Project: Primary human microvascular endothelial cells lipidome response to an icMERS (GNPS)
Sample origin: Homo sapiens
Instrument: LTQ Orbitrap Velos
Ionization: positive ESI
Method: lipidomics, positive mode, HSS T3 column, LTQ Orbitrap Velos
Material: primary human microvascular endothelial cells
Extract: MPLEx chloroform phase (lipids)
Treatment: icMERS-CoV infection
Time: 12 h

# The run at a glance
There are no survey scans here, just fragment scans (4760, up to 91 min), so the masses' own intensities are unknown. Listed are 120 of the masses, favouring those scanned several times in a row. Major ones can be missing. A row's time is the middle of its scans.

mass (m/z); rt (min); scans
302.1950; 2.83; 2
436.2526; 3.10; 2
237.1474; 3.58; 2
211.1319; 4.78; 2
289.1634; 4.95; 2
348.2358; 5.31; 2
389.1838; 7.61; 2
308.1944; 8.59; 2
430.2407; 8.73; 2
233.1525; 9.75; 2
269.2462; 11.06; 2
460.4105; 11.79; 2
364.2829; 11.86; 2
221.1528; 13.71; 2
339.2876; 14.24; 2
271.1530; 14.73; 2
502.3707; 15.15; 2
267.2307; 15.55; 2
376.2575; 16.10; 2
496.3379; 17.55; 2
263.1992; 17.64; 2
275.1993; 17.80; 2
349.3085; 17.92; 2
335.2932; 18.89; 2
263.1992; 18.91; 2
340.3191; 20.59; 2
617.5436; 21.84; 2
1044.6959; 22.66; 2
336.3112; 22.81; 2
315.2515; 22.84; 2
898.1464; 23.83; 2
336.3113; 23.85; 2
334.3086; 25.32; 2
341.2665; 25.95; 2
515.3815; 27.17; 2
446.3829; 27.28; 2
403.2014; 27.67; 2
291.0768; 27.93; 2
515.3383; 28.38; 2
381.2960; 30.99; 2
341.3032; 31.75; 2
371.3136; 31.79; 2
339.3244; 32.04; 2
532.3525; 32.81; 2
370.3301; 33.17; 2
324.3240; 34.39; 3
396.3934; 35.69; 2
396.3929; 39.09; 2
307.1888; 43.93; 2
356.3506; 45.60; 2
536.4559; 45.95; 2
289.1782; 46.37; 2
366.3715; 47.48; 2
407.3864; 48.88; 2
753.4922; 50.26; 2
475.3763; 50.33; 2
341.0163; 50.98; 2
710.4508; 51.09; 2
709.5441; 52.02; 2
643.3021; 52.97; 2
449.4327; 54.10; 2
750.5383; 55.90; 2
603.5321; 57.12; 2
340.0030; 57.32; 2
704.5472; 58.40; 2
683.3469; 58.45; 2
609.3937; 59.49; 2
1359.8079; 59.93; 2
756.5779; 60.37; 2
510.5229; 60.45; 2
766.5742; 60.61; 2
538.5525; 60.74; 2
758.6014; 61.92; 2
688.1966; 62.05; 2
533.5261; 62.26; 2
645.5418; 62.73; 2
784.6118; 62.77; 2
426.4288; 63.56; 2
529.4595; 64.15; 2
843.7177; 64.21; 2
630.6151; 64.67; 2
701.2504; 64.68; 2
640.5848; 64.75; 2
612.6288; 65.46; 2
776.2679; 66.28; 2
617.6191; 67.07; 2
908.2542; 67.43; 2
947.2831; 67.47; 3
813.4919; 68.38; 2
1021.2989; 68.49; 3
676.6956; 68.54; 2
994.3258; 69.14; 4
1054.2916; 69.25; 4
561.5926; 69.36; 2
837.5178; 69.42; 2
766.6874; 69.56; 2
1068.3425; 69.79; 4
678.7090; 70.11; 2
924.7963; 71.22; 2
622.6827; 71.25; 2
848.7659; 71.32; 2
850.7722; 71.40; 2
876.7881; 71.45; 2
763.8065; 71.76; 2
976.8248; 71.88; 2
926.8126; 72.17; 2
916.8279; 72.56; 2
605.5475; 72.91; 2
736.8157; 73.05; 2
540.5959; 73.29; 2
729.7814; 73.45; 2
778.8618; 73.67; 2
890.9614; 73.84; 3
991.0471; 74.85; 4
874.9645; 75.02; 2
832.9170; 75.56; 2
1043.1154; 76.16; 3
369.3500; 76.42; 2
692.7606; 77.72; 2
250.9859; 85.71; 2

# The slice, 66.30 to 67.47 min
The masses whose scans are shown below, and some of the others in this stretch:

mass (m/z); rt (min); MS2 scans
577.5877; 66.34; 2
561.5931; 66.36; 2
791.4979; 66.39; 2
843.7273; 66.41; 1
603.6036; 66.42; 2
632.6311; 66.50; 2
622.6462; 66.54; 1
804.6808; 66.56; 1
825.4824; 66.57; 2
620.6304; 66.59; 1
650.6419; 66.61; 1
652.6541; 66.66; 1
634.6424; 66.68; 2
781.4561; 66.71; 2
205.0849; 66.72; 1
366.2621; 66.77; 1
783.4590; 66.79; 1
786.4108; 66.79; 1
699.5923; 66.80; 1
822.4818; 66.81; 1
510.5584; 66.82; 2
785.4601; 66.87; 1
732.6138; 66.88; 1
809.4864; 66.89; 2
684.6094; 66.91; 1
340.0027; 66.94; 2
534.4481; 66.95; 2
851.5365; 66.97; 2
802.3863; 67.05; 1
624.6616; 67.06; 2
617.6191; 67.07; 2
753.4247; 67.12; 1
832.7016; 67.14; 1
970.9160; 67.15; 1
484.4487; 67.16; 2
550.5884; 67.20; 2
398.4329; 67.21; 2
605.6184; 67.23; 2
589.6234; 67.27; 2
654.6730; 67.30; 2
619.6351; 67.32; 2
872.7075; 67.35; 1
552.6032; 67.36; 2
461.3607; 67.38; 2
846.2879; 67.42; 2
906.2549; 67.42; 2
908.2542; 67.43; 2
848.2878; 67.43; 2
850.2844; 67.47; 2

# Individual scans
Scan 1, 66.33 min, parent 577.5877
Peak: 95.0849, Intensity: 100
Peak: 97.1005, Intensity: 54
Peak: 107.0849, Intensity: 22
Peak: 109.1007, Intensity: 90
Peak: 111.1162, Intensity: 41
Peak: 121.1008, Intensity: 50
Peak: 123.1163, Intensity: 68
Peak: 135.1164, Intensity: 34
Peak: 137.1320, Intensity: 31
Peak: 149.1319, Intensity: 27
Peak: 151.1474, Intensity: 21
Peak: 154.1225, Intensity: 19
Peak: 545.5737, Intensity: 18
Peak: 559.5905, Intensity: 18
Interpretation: Ion C39H77O2+, likely [M+H]+ of C39H76O2; structure open.
Annotated peaks:
- 95.0849 C7H11+
- 97.1005 C7H13+
- 107.0849 C8H11+
- 109.1007 C8H13+
- 111.1162 C8H15+
- 121.1008 C9H13+
- 123.1163 C9H15+
- 135.1164 C10H15+
- 137.1320 C10H17+
- 149.1319 C11H17+
- 151.1474 C11H19+

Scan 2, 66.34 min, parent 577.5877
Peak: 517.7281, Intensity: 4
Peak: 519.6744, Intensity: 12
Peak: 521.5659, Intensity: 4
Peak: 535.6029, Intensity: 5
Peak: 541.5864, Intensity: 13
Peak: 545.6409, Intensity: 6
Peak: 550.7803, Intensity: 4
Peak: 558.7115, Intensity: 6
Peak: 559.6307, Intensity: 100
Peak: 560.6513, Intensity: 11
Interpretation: Best ion formula, uncertain: C39H77O2+. A better scan would help confirm this.

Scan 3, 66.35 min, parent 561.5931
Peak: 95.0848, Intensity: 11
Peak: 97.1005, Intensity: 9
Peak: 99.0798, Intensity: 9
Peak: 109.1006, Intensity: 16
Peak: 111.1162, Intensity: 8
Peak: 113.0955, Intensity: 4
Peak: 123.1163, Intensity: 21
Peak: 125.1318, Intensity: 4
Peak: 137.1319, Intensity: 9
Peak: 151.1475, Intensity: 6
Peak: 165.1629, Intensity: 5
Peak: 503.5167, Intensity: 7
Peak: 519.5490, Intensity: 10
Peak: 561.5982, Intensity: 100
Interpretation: Tentative formulas, best first: C39H77O+ 0.58. The first would be C39H76O as [M+H]+. If C39H77O+: assigned ions: 519.5490 C36H71O+, 503.5167 C35H67O+, 165.1629 C12H21+, 151.1475 C11H19+, 137.1319 C10H17+, 125.1318 C9H17+, 123.1163 C9H15+, 113.0955 C7H13O+, 111.1162 C8H15+, 109.1006 C8H13+, 99.0798 C6H11O+, 97.1005 C7H13+, 95.0848 C7H11+. Mass differences fit C3H6 to 519.5490.

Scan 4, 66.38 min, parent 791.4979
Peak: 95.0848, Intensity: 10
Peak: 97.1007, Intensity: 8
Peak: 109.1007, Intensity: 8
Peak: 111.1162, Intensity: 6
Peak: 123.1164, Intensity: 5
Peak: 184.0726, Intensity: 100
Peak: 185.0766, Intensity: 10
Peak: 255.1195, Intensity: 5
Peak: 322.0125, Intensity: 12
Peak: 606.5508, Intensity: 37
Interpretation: By mass alone: 111.1162 C8H15+, 109.1007 C8H13+, 97.1007 C7H13+, 95.0848 C7H11+.

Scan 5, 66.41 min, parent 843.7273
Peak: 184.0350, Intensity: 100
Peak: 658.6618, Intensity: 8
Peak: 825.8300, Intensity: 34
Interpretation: Best ion formula, uncertain: C49H100N2O6P+.

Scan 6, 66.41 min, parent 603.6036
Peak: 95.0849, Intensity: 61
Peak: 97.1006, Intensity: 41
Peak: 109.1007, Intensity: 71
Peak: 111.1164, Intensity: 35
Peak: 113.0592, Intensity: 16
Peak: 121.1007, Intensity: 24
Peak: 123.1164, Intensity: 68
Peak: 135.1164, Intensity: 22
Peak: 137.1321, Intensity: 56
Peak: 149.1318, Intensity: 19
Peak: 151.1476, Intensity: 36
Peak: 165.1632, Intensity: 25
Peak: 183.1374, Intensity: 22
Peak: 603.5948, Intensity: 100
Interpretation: Tentative formulas, best first: C41H79O2+ 0.84. If C41H79O2+: peaks explained: 183.1374 C11H19O2+, 165.1632 C12H21+, 151.1476 C11H19+, 149.1318 C11H17+, 137.1321 C10H17+, 135.1164 C10H15+, 123.1164 C9H15+, 121.1007 C9H13+, 113.0592 C6H9O2+, 111.1164 C8H15+, 109.1007 C8H13+, 97.1006 C7H13+, 95.0849 C7H11+.

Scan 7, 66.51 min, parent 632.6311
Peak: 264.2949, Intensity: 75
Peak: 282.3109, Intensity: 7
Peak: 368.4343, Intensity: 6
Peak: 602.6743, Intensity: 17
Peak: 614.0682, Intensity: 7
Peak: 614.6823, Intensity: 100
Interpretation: Composition C42H82NO2+; not identified further. A better scan would help confirm this. Some main peaks are unassigned, so the spectrum may be mixed.

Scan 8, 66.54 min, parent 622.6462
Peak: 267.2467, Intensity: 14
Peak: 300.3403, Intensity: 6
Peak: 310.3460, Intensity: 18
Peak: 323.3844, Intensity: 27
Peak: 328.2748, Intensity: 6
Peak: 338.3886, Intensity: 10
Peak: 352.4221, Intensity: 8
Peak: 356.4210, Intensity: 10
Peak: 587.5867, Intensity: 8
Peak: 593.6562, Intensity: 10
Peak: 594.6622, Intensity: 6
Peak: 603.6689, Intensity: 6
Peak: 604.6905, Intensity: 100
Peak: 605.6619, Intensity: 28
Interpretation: Composition C41H84NO2+; not identified further. A better scan would help confirm this.

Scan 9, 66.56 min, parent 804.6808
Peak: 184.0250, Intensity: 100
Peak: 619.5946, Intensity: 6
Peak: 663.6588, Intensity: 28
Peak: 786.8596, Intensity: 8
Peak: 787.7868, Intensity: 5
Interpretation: Best ion formula, uncertain: C46H95NO7P+. A better scan would help confirm this.

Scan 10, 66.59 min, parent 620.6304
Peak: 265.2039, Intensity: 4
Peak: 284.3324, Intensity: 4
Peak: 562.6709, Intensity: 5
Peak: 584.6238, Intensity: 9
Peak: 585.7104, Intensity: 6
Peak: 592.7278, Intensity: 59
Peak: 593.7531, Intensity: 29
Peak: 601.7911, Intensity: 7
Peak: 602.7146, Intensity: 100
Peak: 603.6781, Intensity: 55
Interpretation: Likely inorganic or metal-containing ion.

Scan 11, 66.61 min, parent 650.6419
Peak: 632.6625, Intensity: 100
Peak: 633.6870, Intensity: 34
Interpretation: Best ion formula, uncertain: C42H84NO3+. A better scan would help confirm this.

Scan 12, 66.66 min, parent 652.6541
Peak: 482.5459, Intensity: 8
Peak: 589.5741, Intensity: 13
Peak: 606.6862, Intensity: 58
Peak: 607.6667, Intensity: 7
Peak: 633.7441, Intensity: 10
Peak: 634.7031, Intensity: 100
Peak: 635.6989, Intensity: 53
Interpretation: Likely inorganic or metal-containing ion.

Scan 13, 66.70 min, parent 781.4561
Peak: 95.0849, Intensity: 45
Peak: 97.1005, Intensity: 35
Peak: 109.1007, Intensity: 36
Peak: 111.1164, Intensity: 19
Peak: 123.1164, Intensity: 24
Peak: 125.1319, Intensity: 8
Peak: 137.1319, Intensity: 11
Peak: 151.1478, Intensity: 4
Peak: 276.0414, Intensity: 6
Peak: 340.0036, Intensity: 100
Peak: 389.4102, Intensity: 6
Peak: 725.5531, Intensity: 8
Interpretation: By mass alone: 137.1319 C10H17+, 125.1319 C9H17+, 123.1164 C9H15+, 111.1164 C8H15+, 109.1007 C8H13+, 97.1005 C7H13+, 95.0849 C7H11+.

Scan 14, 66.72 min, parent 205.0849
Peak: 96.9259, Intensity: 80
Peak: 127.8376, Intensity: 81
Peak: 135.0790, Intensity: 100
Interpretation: Best ion formula, uncertain: C12H13O3+. A better scan would help confirm this.

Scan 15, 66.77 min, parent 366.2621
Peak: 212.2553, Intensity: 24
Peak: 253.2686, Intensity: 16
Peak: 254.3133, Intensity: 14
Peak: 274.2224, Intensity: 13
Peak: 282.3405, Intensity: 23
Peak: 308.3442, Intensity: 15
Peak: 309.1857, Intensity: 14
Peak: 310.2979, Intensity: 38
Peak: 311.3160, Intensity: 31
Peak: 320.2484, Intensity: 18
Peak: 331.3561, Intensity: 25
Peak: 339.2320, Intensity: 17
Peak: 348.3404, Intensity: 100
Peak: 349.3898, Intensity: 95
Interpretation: Best ion formula, uncertain: C21H36NO4+.

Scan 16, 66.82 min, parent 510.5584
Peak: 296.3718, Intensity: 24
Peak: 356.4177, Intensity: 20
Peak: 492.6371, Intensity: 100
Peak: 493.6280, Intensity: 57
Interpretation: Composition C34H72NO+; not identified further. A better scan would help confirm this.

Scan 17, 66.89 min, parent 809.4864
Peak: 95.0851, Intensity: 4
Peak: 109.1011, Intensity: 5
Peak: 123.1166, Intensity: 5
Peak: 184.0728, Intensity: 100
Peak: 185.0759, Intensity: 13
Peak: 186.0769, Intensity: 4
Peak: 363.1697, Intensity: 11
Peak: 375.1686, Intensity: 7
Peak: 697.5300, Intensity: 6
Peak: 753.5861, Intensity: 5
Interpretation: By mass alone: 123.1166 C9H15+, 109.1011 C8H13+.

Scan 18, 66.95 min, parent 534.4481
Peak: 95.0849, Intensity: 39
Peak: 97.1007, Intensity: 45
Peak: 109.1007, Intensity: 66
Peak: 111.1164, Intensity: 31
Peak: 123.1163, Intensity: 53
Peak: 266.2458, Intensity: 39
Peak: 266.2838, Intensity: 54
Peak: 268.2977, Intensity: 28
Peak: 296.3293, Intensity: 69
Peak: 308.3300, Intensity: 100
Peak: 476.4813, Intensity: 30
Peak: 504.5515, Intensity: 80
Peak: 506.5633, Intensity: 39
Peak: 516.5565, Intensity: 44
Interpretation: Best ion formula, uncertain: C33H60NO4+.
Annotated peaks:
- 95.0849 C7H11+
- 97.1007 C7H13+
- 109.1007 C8H13+
- 111.1164 C8H15+
- 123.1163 C9H15+
- 266.2458 C17H32NO+
- 266.2838 C18H36N+
- 268.2977 C18H38N+
- 296.3293 C20H42N+
- 308.3300 C21H42N+

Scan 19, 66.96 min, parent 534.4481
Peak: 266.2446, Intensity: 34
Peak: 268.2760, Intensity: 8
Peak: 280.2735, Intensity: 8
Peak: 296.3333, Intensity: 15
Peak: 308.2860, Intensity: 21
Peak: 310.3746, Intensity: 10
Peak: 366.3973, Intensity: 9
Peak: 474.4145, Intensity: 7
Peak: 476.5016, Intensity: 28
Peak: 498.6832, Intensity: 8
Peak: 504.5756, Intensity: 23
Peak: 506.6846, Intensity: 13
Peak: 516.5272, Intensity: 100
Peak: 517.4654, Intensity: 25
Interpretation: Best ion formula, uncertain: C33H60NO4+. A better scan would help confirm this.

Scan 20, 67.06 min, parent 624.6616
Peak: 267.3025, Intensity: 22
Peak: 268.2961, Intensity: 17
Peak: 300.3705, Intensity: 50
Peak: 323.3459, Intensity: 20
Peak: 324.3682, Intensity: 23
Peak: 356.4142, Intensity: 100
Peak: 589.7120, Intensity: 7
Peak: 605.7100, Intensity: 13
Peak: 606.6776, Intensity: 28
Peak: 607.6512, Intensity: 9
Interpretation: Best ion formula, uncertain: C41H86NO2+.

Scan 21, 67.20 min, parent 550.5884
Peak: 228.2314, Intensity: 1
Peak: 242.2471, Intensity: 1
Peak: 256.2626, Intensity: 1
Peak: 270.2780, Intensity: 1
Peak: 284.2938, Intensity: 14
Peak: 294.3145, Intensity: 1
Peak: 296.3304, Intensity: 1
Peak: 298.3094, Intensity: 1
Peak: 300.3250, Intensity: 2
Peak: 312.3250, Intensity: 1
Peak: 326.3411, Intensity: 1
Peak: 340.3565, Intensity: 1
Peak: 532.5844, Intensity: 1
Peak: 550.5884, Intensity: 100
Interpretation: Best ion formula, uncertain: C37H76NO+. A better scan would help confirm this.
Annotated peaks:
- 228.2314 C14H30NO+
- 242.2471 C15H32NO+
- 256.2626 C16H34NO+
- 270.2780 C17H36NO+
- 284.2938 C18H38NO+
- 294.3145 C20H40N+
- 296.3304 C20H42N+
- 298.3094 C19H40NO+
- 300.3250 C19H42NO+
- 312.3250 C20H42NO+
- 326.3411 C21H44NO+
- 340.3565 C22H46NO+
- 550.5884 C37H76NO+ precursor

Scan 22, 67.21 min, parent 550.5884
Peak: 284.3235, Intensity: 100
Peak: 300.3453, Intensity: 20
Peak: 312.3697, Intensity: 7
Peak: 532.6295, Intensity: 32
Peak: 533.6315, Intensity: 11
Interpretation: Best ion formula, uncertain: C37H76NO+. A better scan would help confirm this.

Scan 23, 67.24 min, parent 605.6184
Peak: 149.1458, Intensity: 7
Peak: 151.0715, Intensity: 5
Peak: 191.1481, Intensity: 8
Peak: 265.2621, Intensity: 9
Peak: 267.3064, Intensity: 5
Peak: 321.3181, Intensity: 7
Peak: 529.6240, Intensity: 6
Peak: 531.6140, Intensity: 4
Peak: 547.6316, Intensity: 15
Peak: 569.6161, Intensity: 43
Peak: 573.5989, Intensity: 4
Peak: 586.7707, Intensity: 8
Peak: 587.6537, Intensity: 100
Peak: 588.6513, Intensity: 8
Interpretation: Best ion formula, uncertain: C41H81O2+. A better scan would help confirm this.

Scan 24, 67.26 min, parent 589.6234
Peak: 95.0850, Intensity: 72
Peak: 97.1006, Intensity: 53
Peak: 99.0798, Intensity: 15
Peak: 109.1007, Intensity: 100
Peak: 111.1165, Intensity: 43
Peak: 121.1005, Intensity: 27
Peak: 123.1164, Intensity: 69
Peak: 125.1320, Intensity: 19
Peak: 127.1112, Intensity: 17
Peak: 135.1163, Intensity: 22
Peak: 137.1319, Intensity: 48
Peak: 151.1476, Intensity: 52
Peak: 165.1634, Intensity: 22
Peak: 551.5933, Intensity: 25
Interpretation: Tentative formulas, best first: C41H81O+ 0.55. The first would be C41H80O as [M+H]+. If C41H81O+: assigned product ions: 165.1634 C12H21+, 151.1476 C11H19+, 137.1319 C10H17+, 135.1163 C10H15+, 127.1112 C8H15O+, 125.1320 C9H17+, 123.1164 C9H15+, 121.1005 C9H13+, 111.1165 C8H15+, 109.1007 C8H13+, 99.0798 C6H11O+, 97.1006 C7H13+, 95.0850 C7H11+.

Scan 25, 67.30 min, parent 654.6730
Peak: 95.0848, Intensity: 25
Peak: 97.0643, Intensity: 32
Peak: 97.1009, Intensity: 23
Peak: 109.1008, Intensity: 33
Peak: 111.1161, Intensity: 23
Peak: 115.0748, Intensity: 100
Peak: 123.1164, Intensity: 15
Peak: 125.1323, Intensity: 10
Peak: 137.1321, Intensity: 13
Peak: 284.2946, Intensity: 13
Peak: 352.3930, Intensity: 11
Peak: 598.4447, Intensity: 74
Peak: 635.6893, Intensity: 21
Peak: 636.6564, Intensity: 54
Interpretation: Best ion formula, uncertain: C42H88NO3+. A better scan would help confirm this.
Annotated peaks:
- 95.0848 C7H11+
- 97.0643 C6H9O+
- 97.1009 C7H13+
- 109.1008 C8H13+
- 111.1161 C8H15+
- 115.0748 C6H11O2+
- 123.1164 C9H15+
- 125.1323 C9H17+
- 137.1321 C10H17+
- 284.2946 C18H38NO+
- 352.3930 C24H50N+

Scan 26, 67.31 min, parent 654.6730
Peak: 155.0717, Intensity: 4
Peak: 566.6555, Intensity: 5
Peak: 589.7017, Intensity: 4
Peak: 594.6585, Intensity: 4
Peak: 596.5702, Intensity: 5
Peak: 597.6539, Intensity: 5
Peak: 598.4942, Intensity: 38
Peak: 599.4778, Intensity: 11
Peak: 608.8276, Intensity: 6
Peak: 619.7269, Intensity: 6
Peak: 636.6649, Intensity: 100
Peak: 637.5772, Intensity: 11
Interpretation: Best ion formula, uncertain: C42H88NO3+.
Annotated peaks:
- 636.6649 C42H86NO2+ (loss of H2O)

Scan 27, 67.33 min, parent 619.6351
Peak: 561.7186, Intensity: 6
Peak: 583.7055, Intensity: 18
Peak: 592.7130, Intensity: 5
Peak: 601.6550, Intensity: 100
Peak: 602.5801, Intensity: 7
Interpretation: Best ion formula, uncertain: C42H83O2+. A better scan would help confirm this. Some main peaks are unassigned, so the spectrum may be mixed.

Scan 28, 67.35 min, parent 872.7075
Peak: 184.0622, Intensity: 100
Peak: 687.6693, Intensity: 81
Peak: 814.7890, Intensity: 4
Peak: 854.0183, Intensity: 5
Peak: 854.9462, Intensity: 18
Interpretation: Best ion formula, uncertain: C50H99NO8P+. A better scan would help confirm this.

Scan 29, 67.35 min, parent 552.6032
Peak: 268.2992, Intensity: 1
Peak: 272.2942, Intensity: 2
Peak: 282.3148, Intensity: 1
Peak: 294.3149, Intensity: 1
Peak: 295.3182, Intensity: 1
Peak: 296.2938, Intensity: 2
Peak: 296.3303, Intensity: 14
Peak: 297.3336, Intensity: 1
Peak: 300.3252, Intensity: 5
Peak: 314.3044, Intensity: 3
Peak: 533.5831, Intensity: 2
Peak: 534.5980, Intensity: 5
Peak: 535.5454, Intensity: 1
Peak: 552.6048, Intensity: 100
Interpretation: Tentative formulas, best first: C37H78NO+ 0.52. The first would be C37H77NO as [M+H]+. If C37H78NO+: assigned product ions: 534.5980 C37H76N+, 300.3252 C19H42NO+, 296.3303 C20H42N+, 294.3149 C20H40N+, 282.3148 C19H40N+, 272.2942 C17H38NO+, 268.2992 C18H38N+.

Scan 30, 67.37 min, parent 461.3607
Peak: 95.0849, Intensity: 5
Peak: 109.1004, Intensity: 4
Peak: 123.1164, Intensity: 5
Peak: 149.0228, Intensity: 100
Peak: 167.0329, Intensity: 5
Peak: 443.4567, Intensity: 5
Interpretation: Ion C29H49O4+, likely [M+H]+ of C29H48O4; structure open. Class: Benzene and substituted derivatives.
Annotated peaks:
- 95.0849 C7H11+
- 109.1004 C8H13+
- 123.1164 C9H15+
- 149.0228 C8H5O3+
- 167.0329 C8H7O4+
Ranked candidates for C29H48O4 [M+H]+:
- 1-O-decyl 2-O-undecyl benzene-1,2-dicarboxylate, CCCCCCCCCCCOC(=O)c1ccccc1C(=O)OCCCCCCCCCC: 0.25
- CCCCCCCCCCCCCCOC(=O)c1ccccc1C(=O)OC(C(C)C)C(C)C: 0.04
- 2-O-heptan-2-yl 1-O-tetradecyl benzene-1,2-dicarboxylate, CCCCCCCCCCCCCCOC(=O)c1ccccc1C(=O)OC(C)CCCCC: 0.03
- 1-O-decyl 2-O-(9-methyldecyl) benzene-1,2-dicarboxylate, CCCCCCCCCCOC(=O)c1ccccc1C(=O)OCCCCCCCCC(C)C: 0.03
- none of these: 0.65

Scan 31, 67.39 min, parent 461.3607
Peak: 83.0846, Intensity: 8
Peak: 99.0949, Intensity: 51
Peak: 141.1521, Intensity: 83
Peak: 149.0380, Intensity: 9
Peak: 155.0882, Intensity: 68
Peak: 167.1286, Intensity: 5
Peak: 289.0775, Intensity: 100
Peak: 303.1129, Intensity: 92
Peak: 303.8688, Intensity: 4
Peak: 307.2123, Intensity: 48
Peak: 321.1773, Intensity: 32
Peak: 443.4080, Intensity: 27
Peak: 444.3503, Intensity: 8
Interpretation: Composition C29H49O4+; not identified further. A better scan would help confirm this. Some main peaks are unassigned, so the spectrum may be mixed.

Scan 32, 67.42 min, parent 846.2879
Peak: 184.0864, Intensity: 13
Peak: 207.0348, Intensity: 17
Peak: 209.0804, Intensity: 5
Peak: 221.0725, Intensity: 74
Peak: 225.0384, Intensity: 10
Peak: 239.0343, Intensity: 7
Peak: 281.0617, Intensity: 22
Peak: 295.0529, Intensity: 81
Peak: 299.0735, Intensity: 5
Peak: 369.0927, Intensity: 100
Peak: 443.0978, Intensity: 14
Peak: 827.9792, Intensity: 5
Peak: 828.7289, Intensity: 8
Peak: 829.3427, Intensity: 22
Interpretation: Likely siloxane background ion. A better scan would help confirm this.

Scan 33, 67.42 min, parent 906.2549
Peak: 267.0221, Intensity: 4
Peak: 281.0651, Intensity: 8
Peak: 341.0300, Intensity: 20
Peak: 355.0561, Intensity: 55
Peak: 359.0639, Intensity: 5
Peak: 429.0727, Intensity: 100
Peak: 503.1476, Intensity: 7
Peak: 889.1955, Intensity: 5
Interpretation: Likely siloxane background ion. A better scan would help confirm this.

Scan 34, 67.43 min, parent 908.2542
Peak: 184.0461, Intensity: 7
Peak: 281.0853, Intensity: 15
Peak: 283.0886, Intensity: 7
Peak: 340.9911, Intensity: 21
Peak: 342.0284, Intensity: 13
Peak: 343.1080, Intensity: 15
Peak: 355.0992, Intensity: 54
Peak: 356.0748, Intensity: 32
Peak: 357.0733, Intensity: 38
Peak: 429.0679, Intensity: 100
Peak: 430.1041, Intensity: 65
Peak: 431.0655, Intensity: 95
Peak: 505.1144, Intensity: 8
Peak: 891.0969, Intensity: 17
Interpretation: Likely siloxane background ion. A better scan would help confirm this.

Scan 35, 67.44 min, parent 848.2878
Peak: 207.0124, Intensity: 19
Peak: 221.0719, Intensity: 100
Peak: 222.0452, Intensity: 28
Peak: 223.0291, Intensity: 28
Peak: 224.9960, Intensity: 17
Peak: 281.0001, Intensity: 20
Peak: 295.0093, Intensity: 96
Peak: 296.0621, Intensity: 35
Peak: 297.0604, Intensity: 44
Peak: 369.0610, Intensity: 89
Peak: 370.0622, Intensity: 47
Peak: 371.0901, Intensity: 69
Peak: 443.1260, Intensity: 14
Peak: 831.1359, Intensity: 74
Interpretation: Likely siloxane background ion. A better scan would help confirm this.

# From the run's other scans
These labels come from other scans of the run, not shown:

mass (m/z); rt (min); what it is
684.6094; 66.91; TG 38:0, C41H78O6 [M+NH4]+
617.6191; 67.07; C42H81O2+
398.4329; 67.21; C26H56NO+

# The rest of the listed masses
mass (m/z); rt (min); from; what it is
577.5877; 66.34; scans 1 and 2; probably C39H76O2 [M+H]+
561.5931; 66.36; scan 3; unassigned
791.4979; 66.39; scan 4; unassigned
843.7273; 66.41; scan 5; tentatively C49H100N2O6P+
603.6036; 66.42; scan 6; unassigned
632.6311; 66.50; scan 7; probably C42H82NO2+ (the spectrum may be mixed)
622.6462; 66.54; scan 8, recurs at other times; probably C41H84NO2+ (perhaps background, or a peak's tail)
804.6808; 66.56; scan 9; tentatively C46H95NO7P+
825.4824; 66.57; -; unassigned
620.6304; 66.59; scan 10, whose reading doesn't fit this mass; unassigned
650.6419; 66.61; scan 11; tentatively C42H84NO3+
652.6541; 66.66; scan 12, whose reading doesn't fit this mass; unassigned
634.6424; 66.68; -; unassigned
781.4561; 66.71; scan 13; unassigned
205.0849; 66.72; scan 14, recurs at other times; tentatively C12H13O3+ (perhaps background, or a peak's tail)
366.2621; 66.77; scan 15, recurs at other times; tentatively C21H36NO4+ (perhaps background, or a peak's tail)
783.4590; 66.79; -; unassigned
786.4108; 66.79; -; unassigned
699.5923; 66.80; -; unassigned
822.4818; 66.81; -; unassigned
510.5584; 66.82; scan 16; probably C34H72NO+
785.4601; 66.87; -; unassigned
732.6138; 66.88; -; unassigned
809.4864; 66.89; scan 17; unassigned
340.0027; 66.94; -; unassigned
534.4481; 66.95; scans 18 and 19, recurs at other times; tentatively C33H60NO4+ (perhaps background, or a peak's tail)
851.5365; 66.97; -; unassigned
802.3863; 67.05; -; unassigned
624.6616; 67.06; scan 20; tentatively C41H86NO2+
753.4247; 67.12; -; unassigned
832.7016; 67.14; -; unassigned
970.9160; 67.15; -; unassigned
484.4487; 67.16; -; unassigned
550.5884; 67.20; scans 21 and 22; tentatively C37H76NO+
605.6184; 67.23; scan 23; tentatively C41H81O2+
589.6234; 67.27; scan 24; unassigned
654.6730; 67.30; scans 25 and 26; tentatively C42H88NO3+
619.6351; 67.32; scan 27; tentatively C42H83O2+ (the spectrum may be mixed)
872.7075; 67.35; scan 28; tentatively C50H99NO8P+
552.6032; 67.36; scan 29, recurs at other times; unassigned (perhaps background, or a peak's tail)
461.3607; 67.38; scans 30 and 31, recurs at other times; probably C29H48O4 [M+H]+ (perhaps background, or a peak's tail)
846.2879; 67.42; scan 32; probably a siloxane background ion
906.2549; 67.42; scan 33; probably a siloxane background ion
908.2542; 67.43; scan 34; probably a siloxane background ion
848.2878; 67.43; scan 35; probably a siloxane background ion
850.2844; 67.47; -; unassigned